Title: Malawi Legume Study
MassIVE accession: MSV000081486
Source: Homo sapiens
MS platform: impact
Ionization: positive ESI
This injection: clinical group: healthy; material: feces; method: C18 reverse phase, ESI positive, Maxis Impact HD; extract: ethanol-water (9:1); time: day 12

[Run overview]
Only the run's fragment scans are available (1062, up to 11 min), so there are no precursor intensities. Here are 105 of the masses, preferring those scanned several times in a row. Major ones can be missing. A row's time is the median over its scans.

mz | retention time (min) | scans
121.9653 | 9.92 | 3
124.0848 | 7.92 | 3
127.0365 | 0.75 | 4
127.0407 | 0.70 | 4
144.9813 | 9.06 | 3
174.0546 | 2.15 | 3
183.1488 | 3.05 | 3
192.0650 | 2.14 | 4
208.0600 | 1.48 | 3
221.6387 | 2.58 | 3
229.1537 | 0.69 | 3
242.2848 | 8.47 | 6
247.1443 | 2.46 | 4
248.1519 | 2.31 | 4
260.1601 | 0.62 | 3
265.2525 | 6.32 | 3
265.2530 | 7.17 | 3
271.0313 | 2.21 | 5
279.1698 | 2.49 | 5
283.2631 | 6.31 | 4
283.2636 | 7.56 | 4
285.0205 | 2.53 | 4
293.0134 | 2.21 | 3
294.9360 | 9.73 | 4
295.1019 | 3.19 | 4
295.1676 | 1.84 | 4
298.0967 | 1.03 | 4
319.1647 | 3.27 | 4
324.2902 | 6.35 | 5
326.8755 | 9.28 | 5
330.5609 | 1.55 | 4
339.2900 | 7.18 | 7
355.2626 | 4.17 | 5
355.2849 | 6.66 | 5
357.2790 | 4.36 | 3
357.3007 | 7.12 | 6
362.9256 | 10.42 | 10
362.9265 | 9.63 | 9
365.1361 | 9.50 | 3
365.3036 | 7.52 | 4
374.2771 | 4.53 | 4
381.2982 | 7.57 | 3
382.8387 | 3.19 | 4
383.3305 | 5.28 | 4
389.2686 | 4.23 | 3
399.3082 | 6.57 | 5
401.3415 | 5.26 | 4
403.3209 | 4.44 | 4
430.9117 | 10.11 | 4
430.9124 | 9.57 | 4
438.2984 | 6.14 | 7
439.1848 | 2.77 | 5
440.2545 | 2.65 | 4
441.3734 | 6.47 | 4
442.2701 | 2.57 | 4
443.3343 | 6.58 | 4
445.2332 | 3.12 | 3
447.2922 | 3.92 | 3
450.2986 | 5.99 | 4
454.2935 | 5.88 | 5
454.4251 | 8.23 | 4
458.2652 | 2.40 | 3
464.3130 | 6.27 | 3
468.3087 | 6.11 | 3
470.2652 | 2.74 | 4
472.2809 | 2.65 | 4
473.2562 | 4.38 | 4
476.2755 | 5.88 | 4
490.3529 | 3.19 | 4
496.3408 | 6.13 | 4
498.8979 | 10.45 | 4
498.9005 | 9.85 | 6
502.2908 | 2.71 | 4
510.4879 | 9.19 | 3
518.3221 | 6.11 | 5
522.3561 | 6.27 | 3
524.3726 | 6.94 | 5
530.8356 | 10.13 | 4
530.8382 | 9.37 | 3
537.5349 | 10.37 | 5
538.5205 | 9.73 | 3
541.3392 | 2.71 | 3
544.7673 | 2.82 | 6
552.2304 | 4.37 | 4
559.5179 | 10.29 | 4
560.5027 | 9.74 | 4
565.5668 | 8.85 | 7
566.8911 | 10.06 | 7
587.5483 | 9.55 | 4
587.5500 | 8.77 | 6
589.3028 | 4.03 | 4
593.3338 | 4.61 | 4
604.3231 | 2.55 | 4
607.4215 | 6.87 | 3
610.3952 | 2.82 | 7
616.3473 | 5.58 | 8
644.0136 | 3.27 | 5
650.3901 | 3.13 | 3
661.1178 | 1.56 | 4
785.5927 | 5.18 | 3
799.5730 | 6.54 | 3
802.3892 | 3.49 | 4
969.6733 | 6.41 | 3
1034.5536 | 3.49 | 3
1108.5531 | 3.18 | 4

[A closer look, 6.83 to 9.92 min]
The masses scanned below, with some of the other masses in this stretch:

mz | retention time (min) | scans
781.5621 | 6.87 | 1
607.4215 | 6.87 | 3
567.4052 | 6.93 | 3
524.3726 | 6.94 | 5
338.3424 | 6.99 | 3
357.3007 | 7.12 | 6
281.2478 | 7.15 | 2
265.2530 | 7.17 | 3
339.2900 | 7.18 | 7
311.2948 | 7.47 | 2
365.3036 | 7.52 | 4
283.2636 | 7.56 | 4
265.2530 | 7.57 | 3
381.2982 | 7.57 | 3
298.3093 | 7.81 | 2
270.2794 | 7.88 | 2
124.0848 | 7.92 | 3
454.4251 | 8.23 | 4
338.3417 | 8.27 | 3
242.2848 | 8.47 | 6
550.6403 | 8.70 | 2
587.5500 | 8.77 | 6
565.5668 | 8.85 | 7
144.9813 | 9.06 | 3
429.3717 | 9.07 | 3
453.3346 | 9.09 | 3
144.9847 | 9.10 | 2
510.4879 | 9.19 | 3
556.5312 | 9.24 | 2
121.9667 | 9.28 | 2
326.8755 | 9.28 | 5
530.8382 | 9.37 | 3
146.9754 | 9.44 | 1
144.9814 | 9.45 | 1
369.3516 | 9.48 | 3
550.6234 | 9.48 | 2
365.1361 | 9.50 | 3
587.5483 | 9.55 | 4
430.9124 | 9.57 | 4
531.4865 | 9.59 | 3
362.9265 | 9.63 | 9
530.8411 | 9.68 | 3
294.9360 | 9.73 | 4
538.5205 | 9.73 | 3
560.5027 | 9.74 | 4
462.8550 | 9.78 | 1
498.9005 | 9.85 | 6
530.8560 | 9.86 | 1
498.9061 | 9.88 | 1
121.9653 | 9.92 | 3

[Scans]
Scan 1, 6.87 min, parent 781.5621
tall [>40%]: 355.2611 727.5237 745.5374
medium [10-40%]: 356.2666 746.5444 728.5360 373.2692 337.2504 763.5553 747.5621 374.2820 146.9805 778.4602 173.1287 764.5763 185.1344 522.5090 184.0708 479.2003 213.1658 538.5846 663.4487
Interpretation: Best ion formula, uncertain: C48H77O8+.

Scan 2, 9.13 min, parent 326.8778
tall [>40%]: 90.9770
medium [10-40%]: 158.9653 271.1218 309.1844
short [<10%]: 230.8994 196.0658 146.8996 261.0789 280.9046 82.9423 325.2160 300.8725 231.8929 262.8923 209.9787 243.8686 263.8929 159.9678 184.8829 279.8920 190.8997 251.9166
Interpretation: Reads as inorganic or metal-containing ion.

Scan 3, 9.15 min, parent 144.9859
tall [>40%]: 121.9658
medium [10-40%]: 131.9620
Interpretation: Best ion formula, uncertain: C5H2N2NaS+. Much of the strong signal is not assigned to this ion.

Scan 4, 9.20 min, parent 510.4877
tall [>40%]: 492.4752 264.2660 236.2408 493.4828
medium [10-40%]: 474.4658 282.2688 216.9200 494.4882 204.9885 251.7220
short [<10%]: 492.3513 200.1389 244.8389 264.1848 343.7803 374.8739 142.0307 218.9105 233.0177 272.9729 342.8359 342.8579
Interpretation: Neutral losses: 2 H2O to 474.4658. Assigned ions: 492.4752 C32H62NO2+, 474.4658 C32H60NO+. C32H64NO3+; most likely C32H63NO3 as [M+H]+. No structure assigned.

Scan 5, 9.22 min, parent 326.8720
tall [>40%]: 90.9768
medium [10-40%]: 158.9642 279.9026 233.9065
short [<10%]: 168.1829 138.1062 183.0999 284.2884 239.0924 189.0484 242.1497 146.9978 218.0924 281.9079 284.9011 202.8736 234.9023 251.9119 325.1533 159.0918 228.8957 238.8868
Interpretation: Reads as inorganic or metal-containing ion.

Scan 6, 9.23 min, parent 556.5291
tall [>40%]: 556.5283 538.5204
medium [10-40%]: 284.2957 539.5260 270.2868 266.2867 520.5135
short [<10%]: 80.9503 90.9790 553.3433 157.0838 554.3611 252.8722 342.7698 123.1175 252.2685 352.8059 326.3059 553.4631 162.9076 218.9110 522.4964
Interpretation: Neutral losses: H2O to 538.5204. Fragments: 538.5204 C34H68NO3+, 284.2957 C18H38NO+, 123.1175 C9H15+. C34H70NO4+; most likely C34H69NO4 as [M+H]+. No structure assigned.

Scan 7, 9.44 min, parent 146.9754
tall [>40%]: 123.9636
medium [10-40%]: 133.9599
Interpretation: Reads as inorganic or metal-containing ion.

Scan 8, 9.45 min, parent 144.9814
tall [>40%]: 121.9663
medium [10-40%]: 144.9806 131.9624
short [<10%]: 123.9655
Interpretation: Reads as inorganic or metal-containing ion.

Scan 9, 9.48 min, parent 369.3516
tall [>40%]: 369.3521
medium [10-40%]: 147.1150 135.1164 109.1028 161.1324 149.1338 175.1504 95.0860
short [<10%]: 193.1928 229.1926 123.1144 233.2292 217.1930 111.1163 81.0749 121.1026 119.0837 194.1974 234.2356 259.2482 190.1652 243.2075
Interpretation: Peaks explained: 161.1324 C12H17+, 135.1164 C10H15+. Ion formula C27H45+; adduct and structure open.

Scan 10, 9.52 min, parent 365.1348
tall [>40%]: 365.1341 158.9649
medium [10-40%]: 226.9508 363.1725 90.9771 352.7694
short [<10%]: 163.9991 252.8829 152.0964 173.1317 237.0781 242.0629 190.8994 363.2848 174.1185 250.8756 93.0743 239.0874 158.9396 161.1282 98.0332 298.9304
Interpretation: Best ion formula, uncertain: C20H22NaO5+. This scan alone may not settle the call. Much of the strong signal is not assigned to this ion.

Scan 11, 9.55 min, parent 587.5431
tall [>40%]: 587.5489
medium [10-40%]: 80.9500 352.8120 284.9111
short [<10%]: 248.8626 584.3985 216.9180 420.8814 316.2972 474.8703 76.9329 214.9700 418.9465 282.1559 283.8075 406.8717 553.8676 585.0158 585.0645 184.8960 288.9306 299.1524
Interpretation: Reads as inorganic or metal-containing ion.

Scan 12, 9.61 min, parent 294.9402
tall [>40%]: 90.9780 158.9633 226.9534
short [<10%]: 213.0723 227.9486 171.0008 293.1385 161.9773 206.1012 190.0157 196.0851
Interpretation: Reads as salt cluster ion.

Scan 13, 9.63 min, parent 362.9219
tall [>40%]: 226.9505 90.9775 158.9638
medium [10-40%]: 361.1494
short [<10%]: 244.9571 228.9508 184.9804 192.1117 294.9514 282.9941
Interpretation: Reads as inorganic or metal-containing ion.

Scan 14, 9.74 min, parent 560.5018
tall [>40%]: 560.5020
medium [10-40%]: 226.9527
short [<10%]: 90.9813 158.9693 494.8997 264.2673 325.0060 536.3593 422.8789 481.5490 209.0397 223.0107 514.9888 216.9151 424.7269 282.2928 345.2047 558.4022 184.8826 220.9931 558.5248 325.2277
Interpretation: Best ion formula, uncertain: C36H66NO3+. This scan alone may not settle the call.

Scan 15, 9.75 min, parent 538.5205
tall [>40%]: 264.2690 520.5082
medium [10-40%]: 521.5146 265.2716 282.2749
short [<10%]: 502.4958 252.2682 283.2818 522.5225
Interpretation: The precursor loses H2O (water) to 520.5082. Marker ions: 264.2690 d18:1 sphingoid base. Lipid Cer 18:1;O2/16:0 (C34H67NO3, [M+H]+), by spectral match. Compound class: ceramide.

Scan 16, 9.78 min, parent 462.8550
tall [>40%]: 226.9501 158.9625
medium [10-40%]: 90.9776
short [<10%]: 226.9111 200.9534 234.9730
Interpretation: Reads as inorganic or metal-containing ion.

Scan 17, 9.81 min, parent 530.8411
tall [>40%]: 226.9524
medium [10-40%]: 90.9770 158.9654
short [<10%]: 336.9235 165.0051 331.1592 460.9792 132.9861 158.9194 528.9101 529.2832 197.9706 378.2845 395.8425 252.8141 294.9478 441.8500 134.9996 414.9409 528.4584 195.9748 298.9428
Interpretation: Reads as inorganic or metal-containing ion.

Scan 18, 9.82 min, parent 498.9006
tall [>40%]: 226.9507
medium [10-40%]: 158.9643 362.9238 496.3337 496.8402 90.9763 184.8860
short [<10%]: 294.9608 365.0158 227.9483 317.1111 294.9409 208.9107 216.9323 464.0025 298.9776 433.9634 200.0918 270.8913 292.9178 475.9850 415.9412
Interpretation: Reads as salt cluster ion.

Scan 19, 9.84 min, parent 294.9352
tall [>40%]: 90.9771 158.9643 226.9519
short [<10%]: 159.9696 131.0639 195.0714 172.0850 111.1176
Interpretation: Reads as inorganic or metal-containing ion.

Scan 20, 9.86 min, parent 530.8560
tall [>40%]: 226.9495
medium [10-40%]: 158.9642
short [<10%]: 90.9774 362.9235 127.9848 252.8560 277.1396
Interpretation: Reads as inorganic or metal-containing ion.

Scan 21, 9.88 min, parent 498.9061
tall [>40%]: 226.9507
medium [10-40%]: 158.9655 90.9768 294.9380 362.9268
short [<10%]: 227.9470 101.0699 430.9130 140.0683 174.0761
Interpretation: Reads as inorganic or metal-containing ion.

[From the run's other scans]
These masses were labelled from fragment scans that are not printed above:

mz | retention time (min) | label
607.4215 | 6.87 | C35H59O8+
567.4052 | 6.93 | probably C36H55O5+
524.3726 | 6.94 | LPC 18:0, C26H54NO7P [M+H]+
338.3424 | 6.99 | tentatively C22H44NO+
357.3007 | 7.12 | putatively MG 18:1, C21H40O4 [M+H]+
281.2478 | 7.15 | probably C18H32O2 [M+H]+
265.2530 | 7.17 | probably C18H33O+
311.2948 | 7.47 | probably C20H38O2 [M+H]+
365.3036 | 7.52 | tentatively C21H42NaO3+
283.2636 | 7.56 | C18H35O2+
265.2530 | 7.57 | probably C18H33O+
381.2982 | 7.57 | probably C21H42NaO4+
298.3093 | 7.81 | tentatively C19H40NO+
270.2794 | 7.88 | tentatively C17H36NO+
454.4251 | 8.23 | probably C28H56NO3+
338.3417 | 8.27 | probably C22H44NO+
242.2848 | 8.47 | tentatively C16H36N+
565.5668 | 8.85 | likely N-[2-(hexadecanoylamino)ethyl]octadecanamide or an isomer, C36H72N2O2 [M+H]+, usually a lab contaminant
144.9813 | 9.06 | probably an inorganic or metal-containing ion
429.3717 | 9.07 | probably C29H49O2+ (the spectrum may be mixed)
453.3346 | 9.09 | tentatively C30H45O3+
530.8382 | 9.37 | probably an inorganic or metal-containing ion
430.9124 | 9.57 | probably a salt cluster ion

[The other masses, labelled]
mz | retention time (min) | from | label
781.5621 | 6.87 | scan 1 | tentatively C48H77O8+
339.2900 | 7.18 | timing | probably [M+H-H2O]+ of the molecule that gives 357.3007 (putatively MG 18:1)
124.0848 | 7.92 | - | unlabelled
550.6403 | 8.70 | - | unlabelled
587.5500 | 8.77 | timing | probably [M+Na]+ of the molecule that gives 565.5668 (likely N-[2-(hexadecanoylamino)ethyl]octadecanamide or an isomer), usually a lab contaminant
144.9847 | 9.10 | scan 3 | tentatively C5H2N2NaS+ (the spectrum may be mixed)
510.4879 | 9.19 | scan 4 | probably C32H63NO3 [M+H]+
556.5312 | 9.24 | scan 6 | probably C34H69NO4 [M+H]+
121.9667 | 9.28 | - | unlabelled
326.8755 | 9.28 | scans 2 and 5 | probably an inorganic or metal-containing ion
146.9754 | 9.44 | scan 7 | probably an inorganic or metal-containing ion
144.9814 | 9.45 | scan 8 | probably an inorganic or metal-containing ion
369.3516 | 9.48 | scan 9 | probably C27H45+
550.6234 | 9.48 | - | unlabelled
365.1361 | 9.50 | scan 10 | tentatively C20H22NaO5+ (the spectrum may be mixed)
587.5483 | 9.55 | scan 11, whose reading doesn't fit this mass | unlabelled
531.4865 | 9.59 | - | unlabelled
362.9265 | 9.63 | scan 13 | probably an inorganic or metal-containing ion
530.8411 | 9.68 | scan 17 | probably an inorganic or metal-containing ion
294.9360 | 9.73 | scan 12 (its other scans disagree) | probably a salt cluster ion
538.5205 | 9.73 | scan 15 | putatively Cer 18:1;O2/16:0, C34H67NO3 [M+H]+
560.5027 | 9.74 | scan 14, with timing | tentatively C36H66NO3+, though it may just be [M+Na]+ of the molecule that gives 538.5205 (putatively Cer 18:1;O2/16:0)
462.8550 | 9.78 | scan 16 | probably an inorganic or metal-containing ion
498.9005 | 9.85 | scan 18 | probably a salt cluster ion
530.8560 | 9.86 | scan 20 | probably an inorganic or metal-containing ion
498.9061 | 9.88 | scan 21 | probably an inorganic or metal-containing ion
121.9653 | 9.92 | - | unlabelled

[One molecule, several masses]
- At 7.12 min, 2 masses probably come from one molecule, putatively MG 18:1 (C21H40O4): 357.3007 [M+H]+ and 339.2900 [M+H-H2O]+.
- At 8.85 min, 2 masses probably come from one molecule, likely N-[2-(hexadecanoylamino)ethyl]octadecanamide or an isomer (C36H72N2O2), usually a lab contaminant: 565.5668 [M+H]+ and 587.5500 [M+Na]+.